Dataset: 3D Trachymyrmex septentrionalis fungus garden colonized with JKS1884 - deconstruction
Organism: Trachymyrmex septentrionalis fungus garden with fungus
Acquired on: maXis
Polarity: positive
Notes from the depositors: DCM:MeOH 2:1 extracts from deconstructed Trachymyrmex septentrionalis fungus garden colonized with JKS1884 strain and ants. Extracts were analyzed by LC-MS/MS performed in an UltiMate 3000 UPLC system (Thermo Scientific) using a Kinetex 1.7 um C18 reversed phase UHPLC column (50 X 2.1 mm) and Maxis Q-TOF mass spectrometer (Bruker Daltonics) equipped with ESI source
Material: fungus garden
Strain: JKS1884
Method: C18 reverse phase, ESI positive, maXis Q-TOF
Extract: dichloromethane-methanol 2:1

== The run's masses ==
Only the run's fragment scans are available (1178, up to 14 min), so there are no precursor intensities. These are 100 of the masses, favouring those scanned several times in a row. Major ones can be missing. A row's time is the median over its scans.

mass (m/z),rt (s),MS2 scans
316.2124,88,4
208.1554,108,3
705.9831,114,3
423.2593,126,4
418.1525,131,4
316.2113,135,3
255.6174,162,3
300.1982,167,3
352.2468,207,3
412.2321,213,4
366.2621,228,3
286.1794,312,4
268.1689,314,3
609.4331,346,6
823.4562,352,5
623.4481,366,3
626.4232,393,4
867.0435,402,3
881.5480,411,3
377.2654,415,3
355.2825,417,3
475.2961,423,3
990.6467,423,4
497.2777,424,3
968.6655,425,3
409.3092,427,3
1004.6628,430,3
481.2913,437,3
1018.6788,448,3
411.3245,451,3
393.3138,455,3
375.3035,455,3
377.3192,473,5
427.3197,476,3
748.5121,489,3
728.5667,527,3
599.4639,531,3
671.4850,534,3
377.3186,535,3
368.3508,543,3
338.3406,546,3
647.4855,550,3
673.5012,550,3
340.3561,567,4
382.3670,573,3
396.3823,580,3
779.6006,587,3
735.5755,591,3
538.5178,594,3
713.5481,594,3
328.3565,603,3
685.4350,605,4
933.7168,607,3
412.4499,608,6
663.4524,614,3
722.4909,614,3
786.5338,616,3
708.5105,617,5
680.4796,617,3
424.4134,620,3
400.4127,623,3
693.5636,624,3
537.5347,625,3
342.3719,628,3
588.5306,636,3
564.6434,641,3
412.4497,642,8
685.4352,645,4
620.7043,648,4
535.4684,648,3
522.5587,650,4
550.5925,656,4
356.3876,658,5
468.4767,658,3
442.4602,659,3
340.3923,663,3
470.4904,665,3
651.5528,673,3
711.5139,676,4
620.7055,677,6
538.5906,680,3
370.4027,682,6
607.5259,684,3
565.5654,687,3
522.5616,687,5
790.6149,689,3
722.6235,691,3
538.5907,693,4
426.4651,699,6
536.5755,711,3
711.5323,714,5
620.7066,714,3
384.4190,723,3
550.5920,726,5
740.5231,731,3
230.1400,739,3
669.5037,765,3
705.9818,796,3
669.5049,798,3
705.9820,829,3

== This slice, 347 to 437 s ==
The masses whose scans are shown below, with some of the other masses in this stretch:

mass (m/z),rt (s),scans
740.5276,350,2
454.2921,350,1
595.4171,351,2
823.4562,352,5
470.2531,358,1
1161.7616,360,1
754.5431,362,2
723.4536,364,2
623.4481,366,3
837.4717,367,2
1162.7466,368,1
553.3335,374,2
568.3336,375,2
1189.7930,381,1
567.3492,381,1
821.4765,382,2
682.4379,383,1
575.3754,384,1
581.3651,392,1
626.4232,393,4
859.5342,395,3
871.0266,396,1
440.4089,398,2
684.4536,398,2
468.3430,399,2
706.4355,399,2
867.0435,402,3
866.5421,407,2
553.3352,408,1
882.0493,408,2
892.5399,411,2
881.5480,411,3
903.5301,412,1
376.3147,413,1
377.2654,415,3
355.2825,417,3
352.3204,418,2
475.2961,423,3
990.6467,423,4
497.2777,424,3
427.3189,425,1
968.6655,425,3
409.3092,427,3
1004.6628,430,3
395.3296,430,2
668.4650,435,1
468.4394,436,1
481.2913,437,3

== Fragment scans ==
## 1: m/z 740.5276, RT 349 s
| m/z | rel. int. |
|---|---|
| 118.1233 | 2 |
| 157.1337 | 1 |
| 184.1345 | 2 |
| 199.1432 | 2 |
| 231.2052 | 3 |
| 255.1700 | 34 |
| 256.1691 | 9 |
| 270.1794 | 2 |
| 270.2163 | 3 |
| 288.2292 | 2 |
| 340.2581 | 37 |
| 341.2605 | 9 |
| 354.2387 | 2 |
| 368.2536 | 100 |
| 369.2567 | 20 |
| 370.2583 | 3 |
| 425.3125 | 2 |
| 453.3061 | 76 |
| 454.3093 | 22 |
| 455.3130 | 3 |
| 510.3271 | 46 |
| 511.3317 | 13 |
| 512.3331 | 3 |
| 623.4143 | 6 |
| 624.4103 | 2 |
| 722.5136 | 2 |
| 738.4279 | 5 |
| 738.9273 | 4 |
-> Likely formula C37H69N7O8 ([M+H]+, ion C37H70N7O8+). Likely class: Polypeptides.
Peak formulas, by exact mass: m/z 255.1700 C13H23N2O3+; m/z 256.1691 C17H22NO+; m/z 368.2536 C19H34N3O4+; m/z 453.3061 C23H41N4O5+; m/z 623.4143 C31H55N6O7+

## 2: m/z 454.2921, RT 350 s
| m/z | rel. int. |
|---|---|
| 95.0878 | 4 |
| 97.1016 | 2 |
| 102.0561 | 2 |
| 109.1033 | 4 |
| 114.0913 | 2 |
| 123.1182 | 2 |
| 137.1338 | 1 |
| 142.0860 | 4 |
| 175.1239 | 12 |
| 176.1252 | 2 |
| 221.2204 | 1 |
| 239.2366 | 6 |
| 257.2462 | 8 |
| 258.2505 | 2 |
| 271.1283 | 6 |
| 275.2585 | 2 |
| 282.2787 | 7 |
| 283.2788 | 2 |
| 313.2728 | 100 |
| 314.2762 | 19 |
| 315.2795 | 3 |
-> LPE 16:0, C21H44NO7P, [M+H]+; lysophosphatidylethanolamine by its class-specific fragments.
Peak formulas, by exact mass: m/z 239.2366 C16H31O+; m/z 257.2462 C16H33O2+; m/z 282.2787 C18H36NO+; m/z 313.2728 C19H37O3+

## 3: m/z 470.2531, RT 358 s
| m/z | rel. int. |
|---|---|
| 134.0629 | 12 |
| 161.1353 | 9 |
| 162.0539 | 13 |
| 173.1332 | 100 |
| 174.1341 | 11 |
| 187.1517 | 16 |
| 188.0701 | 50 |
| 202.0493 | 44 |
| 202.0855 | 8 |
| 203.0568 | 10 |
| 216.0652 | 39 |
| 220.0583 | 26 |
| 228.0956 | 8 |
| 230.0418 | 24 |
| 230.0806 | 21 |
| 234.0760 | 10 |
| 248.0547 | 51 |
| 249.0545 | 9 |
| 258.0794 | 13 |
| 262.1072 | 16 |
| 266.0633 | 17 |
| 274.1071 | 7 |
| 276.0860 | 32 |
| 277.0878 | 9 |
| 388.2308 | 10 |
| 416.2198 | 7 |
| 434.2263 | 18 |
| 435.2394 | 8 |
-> Likely formula C27H35NO6 ([M+H]+, ion C27H36NO6+).
Peak formulas, by exact mass: m/z 173.1332 C13H17+; m/z 188.0701 C11H10NO2+; m/z 202.0493 C11H8NO3+; m/z 202.0855 C12H12NO2+; m/z 203.0568 C11H9NO3+•; m/z 216.0652 C12H10NO3+; m/z 230.0806 C13H12NO3+; m/z 234.0760 C12H12NO4+; m/z 248.0547 C12H10NO5+; m/z 249.0545 C16H9O3+; m/z 262.1072 C14H16NO4+; m/z 274.1071 C15H16NO4+; m/z 276.0860 C14H14NO5+

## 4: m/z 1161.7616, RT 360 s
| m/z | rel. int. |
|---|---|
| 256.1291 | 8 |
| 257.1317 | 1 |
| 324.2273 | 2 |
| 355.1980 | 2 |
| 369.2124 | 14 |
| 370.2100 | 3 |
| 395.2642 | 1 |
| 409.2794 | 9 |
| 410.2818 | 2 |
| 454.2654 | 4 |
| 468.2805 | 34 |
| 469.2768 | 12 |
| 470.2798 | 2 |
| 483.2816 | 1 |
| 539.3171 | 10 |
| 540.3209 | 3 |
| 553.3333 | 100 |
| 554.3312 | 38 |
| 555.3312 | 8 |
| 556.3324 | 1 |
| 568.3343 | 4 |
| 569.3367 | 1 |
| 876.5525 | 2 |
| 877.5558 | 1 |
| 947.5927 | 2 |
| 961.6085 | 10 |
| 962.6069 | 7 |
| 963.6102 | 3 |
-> Ion formula C57H101N12O13+; adduct and structure open. Some main peaks are unassigned, so the spectrum may be mixed.

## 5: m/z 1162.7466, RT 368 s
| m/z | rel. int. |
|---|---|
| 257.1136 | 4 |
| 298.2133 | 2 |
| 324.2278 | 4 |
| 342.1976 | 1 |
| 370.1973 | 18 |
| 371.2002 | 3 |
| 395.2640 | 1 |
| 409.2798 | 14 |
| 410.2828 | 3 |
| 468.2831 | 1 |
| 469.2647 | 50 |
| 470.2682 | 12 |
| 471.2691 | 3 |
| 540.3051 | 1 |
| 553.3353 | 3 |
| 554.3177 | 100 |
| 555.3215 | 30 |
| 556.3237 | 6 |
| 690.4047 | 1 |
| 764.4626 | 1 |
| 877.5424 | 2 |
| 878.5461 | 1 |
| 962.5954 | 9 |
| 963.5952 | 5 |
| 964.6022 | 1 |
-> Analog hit: Trichodermide D | CCC(C)C(NC(=O)C(CCC(N)=O)NC(=O)C(C)(C)NC(C)=O)C(=O)NC(C(=O)NC(C)(C)C(=O)N1CCCC1C(=O)NC(C(=O)NC(CC(C)C)C(=O)NC(C)(C)C(=O)N1CCCC1C(=O)NC(CO)C(C)C)C(C)CC)C(C)C | [M+H]+ | delta +0.9840 | +O -HN. Likely C57H99N11O14, observed as [M+H]+. Probably NH replaced by O (such as amide to acid); the site is not known.
Peak formulas, by exact mass: m/z 324.2278 C17H30N3O3+

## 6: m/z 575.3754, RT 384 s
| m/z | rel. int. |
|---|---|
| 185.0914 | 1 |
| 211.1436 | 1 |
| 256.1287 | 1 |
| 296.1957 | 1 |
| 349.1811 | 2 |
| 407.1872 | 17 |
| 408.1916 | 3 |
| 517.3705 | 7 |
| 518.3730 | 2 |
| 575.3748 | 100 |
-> Likely formula C28H56O10 ([M+Na]+, ion C28H56NaO10+). Likely class: Carboxylic acids and derivatives.
Chance of each structure for C28H56O10 [M+Na]+: CCCCCCCCCCCCOCCOCCOCCOCCOCCOCCOCCOCC(=O)O 0.45; CCCCCCCCCCCCOC(=O)COCCOCCOCCOCCOCCOCCOCCO (in silico) 0.05; none of these 0.50
Peak formulas, by exact mass: m/z 407.1872 C16H32NaO10+; m/z 517.3705 C26H54NaO8+ (C2H2O2 lost); m/z 575.3748 precursor

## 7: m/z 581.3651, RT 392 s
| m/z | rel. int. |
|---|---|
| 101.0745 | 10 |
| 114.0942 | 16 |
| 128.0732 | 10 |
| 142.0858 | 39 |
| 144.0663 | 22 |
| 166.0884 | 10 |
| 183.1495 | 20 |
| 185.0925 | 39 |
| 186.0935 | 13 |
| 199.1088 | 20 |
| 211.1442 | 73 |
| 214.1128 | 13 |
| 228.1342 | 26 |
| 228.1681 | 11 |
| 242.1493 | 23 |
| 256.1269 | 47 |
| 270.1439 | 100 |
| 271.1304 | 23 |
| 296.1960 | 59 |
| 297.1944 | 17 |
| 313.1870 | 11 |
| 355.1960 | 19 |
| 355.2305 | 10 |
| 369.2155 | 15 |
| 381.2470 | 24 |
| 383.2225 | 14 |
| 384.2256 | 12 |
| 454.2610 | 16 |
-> Small ions: 144.0663 C6H10NO3+. No formula scored well. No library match.

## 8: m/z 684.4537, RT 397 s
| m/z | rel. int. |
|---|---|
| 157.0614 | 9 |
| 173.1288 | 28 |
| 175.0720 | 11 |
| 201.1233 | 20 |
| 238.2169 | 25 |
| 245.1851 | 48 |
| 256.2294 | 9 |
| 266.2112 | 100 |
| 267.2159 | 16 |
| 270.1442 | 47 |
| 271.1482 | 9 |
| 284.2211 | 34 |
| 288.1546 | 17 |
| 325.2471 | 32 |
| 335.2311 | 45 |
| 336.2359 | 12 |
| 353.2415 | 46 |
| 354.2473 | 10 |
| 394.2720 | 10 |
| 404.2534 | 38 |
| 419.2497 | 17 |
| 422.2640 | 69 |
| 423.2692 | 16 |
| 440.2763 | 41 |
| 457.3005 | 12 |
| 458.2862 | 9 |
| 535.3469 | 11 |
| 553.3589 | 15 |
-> Likely formula C34H61N5O9 ([M+H]+, ion C34H62N5O9+). Likely class: Peptidomimetics.
Peak formulas, by exact mass: m/z 157.0614 C6H9N2O3+; m/z 173.1288 C8H17N2O2+; m/z 175.0720 C6H11N2O4+; m/z 201.1233 C9H17N2O3+; m/z 238.2169 C15H28NO+; m/z 245.1851 C12H25N2O3+; m/z 266.2112 C16H28NO2+; m/z 270.1442 C12H20N3O4+; m/z 284.2211 C16H30NO3+; m/z 288.1546 C12H22N3O5+; m/z 404.2534 C22H34N3O4+; m/z 419.2497 C18H35N4O7+; m/z 422.2640 C22H36N3O5+; m/z 440.2763 C22H38N3O6+; m/z 457.3005 C22H41N4O6+; m/z 458.2862 C22H40N3O7+; m/z 535.3469 C28H47N4O6+; m/z 553.3589 C28H49N4O7+

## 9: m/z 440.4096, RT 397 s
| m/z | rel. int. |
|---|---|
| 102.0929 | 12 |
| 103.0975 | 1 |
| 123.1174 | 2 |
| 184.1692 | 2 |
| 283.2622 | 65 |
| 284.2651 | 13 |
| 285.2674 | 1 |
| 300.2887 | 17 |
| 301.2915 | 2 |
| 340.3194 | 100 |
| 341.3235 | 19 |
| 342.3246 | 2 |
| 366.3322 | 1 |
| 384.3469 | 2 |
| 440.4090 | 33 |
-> Likely formula C27H53NO3 ([M+H]+, ion C27H54NO3+).
Chance of each structure for C27H53NO3 [M+H]+: CCCCCCCCCCCCCCCC(=O)OCCN1C(C)(C)CC(O)CC1(C)C (in silico) 0.20; none of these 0.80
Peak formulas, by exact mass: m/z 283.2622 C18H35O2+; m/z 300.2887 C18H38NO2+; m/z 340.3194 C21H42NO2+; m/z 440.4090 precursor

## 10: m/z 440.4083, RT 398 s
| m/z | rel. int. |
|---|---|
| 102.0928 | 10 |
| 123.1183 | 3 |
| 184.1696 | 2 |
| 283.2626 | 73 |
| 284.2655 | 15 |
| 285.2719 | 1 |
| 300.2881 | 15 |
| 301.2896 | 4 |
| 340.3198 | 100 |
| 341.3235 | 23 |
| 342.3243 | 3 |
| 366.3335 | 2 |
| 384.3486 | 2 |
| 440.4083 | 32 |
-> Likely formula C27H53NO3 ([M+H]+, ion C27H54NO3+).
Chance of each structure for C27H53NO3 [M+H]+: CCCCCCCCCCCCCCCC(=O)OCCN1C(C)(C)CC(O)CC1(C)C (in silico) 0.20; none of these 0.80
Peak formulas, by exact mass: m/z 283.2626 C18H35O2+; m/z 300.2881 C18H38NO2+; m/z 340.3198 C21H42NO2+; m/z 440.4083 precursor

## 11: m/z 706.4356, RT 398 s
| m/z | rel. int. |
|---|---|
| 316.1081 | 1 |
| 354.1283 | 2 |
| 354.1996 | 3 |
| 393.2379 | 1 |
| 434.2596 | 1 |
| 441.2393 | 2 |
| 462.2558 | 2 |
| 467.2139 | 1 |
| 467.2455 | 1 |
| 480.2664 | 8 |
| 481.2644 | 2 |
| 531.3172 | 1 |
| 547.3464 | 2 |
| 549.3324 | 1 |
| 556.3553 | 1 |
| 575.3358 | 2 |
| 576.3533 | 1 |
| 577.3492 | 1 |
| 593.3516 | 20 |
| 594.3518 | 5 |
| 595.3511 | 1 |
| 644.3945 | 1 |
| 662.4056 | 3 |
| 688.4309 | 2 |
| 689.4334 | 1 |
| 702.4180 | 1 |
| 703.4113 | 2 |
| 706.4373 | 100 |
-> Comes out with scan 8, and together they fit one molecule, C34H61N5O9, as [M+H]+ there and [M+Na]+ here. That would make the ion C34H61N5NaO9+.
Chance of each structure for C34H61N5O9 [M+Na]+: Stephensiolide K, CCCCCCCCCCCC(=O)NC1C(=O)NC(CO)C(=O)NC(CO)C(=O)NC(C(C)CC)C(=O)NC(C(C)CC)C(=O)OC1C 0.18; CCCCCCC1CC(=O)NC(CC(C)C)C(=O)NC(CO)C(=O)NC(C(C)O)C(=O)NC(CC(C)C)C(=O)NC(C(C)CC)C(=O)O1 (in silico) 0.03; none of these 0.79
Peak formulas, by exact mass: m/z 467.2139 C21H31N4O8+; m/z 467.2455 C20H36N4NaO7+; m/z 575.3358 C31H47N2O8+; m/z 706.4373 precursor

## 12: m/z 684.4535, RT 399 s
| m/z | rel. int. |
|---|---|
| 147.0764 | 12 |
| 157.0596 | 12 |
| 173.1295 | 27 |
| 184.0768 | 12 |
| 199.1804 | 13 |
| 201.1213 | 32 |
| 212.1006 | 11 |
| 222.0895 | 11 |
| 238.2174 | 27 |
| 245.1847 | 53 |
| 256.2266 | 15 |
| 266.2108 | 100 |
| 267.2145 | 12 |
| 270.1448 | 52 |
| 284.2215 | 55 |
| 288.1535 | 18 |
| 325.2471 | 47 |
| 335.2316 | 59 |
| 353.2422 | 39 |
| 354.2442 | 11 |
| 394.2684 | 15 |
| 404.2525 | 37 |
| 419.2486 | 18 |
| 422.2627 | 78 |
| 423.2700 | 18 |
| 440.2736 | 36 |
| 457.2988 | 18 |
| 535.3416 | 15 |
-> Likely formula C34H61N5O9 ([M+H]+, ion C34H62N5O9+). Likely class: Peptidomimetics.
Peak formulas, by exact mass: m/z 147.0764 C5H11N2O3+; m/z 199.1804 C11H23N2O+; m/z 238.2174 C15H28NO+; m/z 256.2266 C15H30NO2+; m/z 266.2108 C16H28NO2+; m/z 270.1448 C12H20N3O4+; m/z 284.2215 C16H30NO3+; m/z 394.2684 C21H36N3O4+; m/z 419.2486 C18H35N4O7+; m/z 423.2700 C19H39N2O8+; m/z 535.3416 C32H45N3O4+•

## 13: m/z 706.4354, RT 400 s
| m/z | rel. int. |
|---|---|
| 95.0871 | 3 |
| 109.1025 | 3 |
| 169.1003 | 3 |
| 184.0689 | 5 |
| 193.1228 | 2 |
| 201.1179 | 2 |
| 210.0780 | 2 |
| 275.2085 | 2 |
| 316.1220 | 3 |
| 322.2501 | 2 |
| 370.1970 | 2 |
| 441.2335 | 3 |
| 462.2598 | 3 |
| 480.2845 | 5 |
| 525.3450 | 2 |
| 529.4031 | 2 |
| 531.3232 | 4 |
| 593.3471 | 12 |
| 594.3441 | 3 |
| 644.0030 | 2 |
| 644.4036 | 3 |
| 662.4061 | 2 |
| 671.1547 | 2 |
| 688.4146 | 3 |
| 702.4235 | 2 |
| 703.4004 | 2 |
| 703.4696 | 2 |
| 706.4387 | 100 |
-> Comes out with scan 8, and together they fit one molecule, C34H61N5O9, as [M+H]+ there and [M+Na]+ here. So this ion is probably C34H61N5NaO9+.
Chance of each structure for C34H61N5O9 [M+Na]+: Stephensiolide K, CCCCCCCCCCCC(=O)NC1C(=O)NC(CO)C(=O)NC(CO)C(=O)NC(C(C)CC)C(=O)NC(C(C)CC)C(=O)OC1C 0.17; CCCCCCC1CC(=O)NC(CC(C)C)C(=O)NC(CO)C(=O)NC(C(C)O)C(=O)NC(CC(C)C)C(=O)NC(C(C)CC)C(=O)O1 (in silico) 0.03; none of these 0.80
Peak formulas, by exact mass: m/z 169.1003 C13H13+; m/z 184.0689 C5H11N3NaO3+; m/z 193.1228 C12H17O2+; m/z 210.0780 C11H8N5+; m/z 316.1220 C9H19N5NaO6+; m/z 531.3232 C24H48N2NaO9+; m/z 594.3441 C27H49N5NaO8+; m/z 706.4387 precursor

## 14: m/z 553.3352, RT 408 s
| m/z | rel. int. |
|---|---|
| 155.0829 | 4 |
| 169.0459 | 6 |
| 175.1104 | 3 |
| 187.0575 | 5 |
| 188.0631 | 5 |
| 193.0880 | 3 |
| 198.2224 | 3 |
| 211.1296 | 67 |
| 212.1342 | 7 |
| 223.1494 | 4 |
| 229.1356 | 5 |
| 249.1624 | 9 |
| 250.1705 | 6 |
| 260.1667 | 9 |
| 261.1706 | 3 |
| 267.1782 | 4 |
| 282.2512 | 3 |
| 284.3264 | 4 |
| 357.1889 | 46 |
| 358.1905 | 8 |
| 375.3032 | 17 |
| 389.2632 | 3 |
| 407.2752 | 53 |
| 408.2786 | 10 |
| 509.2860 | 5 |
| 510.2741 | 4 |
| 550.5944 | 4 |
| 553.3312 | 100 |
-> Likely formula C28H50O9 ([M+Na]+, ion C28H50NaO9+). Likely class: Fatty Acyls.
Chance of each structure for C28H50O9 [M+Na]+: CCCCCCC=CCC(CC(=O)OC(CCCCCCC)CC(=O)O)OC1OC(C)C(O)C(O)C1O 0.12; CCCCCCCC=CC(CC(=O)O)OC(=O)CC(CCCCCCC)OC1OC(C)C(O)C(O)C1O (in silico) 0.11; none of these 0.77
Peak formulas, by exact mass: m/z 187.0575 C6H12NaO5+; m/z 211.1296 C10H20NaO3+; m/z 407.2752 C22H40NaO5+; m/z 553.3312 precursor

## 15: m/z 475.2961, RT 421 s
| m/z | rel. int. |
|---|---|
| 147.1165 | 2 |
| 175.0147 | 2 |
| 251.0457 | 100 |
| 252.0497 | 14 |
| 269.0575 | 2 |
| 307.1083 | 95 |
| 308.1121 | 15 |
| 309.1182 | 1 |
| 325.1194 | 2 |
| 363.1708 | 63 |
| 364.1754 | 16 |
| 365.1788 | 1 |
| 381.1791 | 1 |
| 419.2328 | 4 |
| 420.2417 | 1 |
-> Likely formula C28H43O4P ([M+H]+, ion C28H44O4P+). Likely class: Organic phosphoric acids and derivatives.
Peak formulas, by exact mass: m/z 251.0457 C12H12O4P+; m/z 307.1083 C16H20O4P+; m/z 363.1708 C20H28O4P+; m/z 419.2328 C24H36O4P+ (C4H8 lost)

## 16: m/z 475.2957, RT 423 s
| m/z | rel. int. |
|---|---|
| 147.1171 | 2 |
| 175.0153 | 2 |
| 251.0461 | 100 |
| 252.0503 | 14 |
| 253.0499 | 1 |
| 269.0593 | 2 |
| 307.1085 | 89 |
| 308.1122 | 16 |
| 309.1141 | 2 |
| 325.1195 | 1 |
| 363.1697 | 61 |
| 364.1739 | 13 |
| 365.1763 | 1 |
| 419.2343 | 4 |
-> Likely formula C28H43O4P ([M+H]+, ion C28H44O4P+). Likely class: Organic phosphoric acids and derivatives.
Peak formulas, by exact mass: m/z 251.0461 C12H12O4P+; m/z 307.1085 C16H20O4P+

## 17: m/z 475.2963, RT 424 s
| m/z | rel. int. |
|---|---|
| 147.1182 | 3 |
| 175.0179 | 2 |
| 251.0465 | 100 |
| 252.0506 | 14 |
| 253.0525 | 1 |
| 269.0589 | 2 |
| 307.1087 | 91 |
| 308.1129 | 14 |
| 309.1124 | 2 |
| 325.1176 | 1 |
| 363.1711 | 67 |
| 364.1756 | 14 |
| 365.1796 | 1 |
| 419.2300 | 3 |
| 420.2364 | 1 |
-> Likely formula C28H43O4P ([M+H]+, ion C28H44O4P+). Likely class: Organic phosphoric acids and derivatives.
Peak formulas, by exact mass: m/z 251.0465 C12H12O4P+; m/z 307.1087 C16H20O4P+; m/z 363.1711 C20H28O4P+

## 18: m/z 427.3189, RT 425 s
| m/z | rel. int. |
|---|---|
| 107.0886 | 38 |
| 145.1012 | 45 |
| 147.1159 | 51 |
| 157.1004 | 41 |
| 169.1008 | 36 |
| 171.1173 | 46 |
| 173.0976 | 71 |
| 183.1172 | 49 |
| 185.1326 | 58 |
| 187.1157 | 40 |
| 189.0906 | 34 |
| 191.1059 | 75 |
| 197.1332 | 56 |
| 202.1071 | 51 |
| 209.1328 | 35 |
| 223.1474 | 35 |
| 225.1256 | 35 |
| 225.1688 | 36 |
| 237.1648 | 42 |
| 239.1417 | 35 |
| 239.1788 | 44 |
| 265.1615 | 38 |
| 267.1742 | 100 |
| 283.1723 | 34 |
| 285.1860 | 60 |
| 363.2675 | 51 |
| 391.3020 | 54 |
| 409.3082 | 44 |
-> Ion formula C28H43O3+; adduct and structure open. Likely class: Steroids and steroid derivatives.
Peak formulas, by exact mass: m/z 145.1012 C11H13+; m/z 147.1159 C11H15+; m/z 157.1004 C12H13+; m/z 169.1008 C13H13+; m/z 171.1173 C13H15+; m/z 183.1172 C14H15+; m/z 185.1326 C14H17+; m/z 189.0906 C12H13O2+; m/z 191.1059 C12H15O2+; m/z 197.1332 C15H17+; m/z 209.1328 C16H17+; m/z 223.1474 C17H19+; m/z 237.1648 C18H21+; m/z 239.1417 C17H19O+; m/z 239.1788 C18H23+; m/z 267.1742 C19H23O+; m/z 285.1860 C19H25O2+; m/z 363.2675 C26H35O+; m/z 409.3082 C28H41O2+ (H2O lost)

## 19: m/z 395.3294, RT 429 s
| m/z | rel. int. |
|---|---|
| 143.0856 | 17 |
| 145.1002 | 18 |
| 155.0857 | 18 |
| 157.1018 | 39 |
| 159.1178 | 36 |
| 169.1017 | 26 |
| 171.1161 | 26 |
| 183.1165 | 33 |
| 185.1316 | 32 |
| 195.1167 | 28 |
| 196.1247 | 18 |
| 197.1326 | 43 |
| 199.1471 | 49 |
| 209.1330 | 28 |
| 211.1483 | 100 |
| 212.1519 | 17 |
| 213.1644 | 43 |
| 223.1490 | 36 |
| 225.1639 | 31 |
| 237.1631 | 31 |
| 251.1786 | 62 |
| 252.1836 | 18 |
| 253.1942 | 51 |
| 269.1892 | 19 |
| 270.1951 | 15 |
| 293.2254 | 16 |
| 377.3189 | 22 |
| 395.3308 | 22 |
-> Ion formula C28H43O+; adduct and structure open. Likely class: Steroids and steroid derivatives.
Chance of each structure: Cerevisterol, CC(C)C(C)C=CC(C)C1CCC2C3=CC(O)C4(O)CC(O)CCC4(C)C3CCC21C as [M+H-2H2O]+ 0.16; ergosta-5,7,22,24(28)-tetraen-3beta-ol, C=C(C=CC(C)C1CCC2C3=CC=C4CC(O)CCC4(C)C3CCC21C)C(C)C as [M+H]+ 0.14; 2beta,3beta,12alpha-trihydroxyergosta-7,22-diene, CC(C)C(C)C=CC(C)C1CCC2C3=CCC4CC(O)C(O)CC4(C)C3CC(O)C21C as [M+H-2H2O]+ 0.06; none of these 0.64
Peak formulas, by exact mass: m/z 143.0856 C11H11+; m/z 145.1002 C11H13+; m/z 155.0857 C12H11+; m/z 157.1018 C12H13+; m/z 159.1178 C12H15+; m/z 169.1017 C13H13+; m/z 171.1161 C13H15+; m/z 183.1165 C14H15+; m/z 185.1316 C14H17+; m/z 195.1167 C15H15+; m/z 196.1247 C15H16+•; m/z 197.1326 C15H17+; m/z 199.1471 C15H19+; m/z 209.1330 C16H17+; m/z 211.1483 C16H19+; m/z 213.1644 C16H21+; m/z 223.1490 C17H19+; m/z 225.1639 C17H21+; m/z 237.1631 C18H21+; m/z 251.1786 C19H23+; m/z 253.1942 C19H25+; m/z 269.1892 C19H25O+; m/z 293.2254 C22H29+; m/z 377.3189 C28H41+ (H2O lost); m/z 395.3308 precursor

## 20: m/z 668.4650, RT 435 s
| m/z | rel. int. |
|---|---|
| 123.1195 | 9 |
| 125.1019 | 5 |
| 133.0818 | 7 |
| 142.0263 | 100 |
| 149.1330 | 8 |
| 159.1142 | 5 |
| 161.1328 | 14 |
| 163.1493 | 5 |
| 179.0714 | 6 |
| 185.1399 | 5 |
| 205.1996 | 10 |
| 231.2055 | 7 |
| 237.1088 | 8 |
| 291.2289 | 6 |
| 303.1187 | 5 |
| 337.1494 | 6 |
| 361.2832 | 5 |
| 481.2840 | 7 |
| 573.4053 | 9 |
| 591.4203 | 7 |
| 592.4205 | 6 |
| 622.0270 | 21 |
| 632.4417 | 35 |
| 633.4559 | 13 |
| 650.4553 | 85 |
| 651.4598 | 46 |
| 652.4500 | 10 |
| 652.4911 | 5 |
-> Neutral losses: H2O to 650.4553. Small ions: 161.1328 C12H17+, 149.1330 C11H17+. No formula scored well. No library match.

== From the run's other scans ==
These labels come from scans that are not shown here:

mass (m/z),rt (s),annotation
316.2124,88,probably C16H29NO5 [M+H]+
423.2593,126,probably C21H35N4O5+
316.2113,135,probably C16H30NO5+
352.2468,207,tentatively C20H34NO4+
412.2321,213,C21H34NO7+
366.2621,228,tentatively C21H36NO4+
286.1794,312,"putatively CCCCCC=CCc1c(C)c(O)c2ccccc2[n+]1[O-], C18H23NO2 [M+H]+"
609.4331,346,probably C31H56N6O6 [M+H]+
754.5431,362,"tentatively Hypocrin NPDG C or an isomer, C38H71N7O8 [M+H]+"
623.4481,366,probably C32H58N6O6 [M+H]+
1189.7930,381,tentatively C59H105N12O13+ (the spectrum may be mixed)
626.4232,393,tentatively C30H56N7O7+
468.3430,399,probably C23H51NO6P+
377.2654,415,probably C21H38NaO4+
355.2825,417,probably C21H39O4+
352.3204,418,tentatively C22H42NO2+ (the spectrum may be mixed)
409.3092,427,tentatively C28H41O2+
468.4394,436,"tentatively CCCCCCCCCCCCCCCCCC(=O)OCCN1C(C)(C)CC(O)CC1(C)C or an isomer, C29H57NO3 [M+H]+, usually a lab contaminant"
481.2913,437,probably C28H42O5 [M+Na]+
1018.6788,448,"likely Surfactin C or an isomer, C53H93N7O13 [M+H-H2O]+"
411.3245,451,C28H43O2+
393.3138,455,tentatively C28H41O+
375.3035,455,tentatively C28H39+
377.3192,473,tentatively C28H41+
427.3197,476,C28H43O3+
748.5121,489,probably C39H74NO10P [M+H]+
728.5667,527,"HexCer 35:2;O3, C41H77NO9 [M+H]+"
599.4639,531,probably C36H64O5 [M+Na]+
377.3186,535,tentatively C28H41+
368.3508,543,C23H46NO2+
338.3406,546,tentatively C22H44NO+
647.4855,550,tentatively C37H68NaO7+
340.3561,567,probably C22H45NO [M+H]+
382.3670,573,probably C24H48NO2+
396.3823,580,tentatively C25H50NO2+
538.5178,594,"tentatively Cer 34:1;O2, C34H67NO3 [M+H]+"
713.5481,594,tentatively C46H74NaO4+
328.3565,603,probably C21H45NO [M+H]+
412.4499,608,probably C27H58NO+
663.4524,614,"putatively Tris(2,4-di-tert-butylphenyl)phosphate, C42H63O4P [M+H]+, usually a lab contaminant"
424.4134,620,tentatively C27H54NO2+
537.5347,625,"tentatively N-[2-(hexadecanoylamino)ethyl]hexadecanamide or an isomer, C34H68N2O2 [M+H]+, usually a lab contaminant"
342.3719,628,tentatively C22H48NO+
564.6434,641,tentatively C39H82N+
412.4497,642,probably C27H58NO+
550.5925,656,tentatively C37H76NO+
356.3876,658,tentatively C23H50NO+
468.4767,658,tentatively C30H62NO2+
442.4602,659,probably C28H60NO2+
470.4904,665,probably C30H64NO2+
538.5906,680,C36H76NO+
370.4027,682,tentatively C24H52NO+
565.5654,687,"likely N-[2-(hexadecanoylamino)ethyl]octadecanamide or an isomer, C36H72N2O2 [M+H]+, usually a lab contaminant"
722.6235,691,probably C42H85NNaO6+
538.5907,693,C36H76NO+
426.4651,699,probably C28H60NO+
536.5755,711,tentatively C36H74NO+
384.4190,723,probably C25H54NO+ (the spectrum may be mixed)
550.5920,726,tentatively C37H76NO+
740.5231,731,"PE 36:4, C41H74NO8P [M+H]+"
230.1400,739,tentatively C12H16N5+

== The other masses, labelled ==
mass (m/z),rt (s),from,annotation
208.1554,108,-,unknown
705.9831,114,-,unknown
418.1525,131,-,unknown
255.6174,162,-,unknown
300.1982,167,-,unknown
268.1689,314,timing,probably [M+H-H2O]+ of the molecule that gives 286.1794 (putatively CCCCCC=CCc1c(C)c(O)c2ccccc2[n+]1[O-])
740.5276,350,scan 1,probably C37H69N7O8 [M+H]+
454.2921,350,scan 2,"LPE 16:0, C21H44NO7P [M+H]+"
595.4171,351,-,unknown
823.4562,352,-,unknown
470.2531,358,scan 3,probably C27H35NO6 [M+H]+
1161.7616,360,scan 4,probably C57H101N12O13+ (the spectrum may be mixed)
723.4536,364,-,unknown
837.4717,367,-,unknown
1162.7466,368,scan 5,probably C57H99N11O14 [M+H]+
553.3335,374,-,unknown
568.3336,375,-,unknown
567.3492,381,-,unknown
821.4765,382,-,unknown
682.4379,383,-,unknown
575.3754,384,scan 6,probably C28H56O10 [M+Na]+
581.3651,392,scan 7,unknown
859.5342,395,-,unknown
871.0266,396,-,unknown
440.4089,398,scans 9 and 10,probably C27H53NO3 [M+H]+
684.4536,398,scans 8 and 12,probably C34H61N5O9 [M+H]+
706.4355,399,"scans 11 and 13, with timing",probably [M+Na]+ of the molecule that gives 684.4536 (C34H61N5O9)
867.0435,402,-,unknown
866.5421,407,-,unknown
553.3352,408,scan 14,probably C28H50O9 [M+Na]+
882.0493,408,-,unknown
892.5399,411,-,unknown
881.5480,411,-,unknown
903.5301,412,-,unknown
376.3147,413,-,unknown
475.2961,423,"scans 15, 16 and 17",probably C28H43O4P [M+H]+
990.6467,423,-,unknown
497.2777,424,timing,probably [M+Na]+ of the molecule that gives 475.2961 (C28H43O4P)
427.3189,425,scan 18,C28H43O3+
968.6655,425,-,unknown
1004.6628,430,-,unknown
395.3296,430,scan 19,C28H43O+
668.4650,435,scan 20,unknown
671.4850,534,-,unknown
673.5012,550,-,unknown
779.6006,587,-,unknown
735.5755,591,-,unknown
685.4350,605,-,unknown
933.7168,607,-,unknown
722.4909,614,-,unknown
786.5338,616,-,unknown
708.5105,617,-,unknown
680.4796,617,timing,"probably [M+NH4]+ of the molecule that gives 663.4524 (putatively Tris(2,4-di-tert-butylphenyl)phosphate), usually a lab contaminant"
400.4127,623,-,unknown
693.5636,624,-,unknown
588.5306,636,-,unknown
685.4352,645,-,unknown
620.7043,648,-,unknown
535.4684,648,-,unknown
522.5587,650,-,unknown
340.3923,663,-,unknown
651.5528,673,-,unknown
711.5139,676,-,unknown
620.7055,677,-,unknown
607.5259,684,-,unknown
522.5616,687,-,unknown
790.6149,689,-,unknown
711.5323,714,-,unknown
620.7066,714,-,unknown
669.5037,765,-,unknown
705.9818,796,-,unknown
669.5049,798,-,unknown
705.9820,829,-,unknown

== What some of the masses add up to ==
- At 312 s, 2 masses probably come from one molecule, putatively CCCCCC=CCc1c(C)c(O)c2ccccc2[n+]1[O-] (C18H23NO2): 286.1794 [M+H]+ and 268.1689 [M+H-H2O]+.
- At 398 s, 2 masses probably come from one molecule, C34H61N5O9: 684.4536 [M+H]+ and 706.4355 [M+Na]+.
- At 423 s, 2 masses probably come from one molecule, C28H43O4P: 475.2961 [M+H]+ and 497.2777 [M+Na]+.
- At 614 s, 2 masses probably come from one molecule, putatively Tris(2,4-di-tert-butylphenyl)phosphate (C42H63O4P), usually a lab contaminant: 663.4524 [M+H]+ and 680.4796 [M+NH4]+.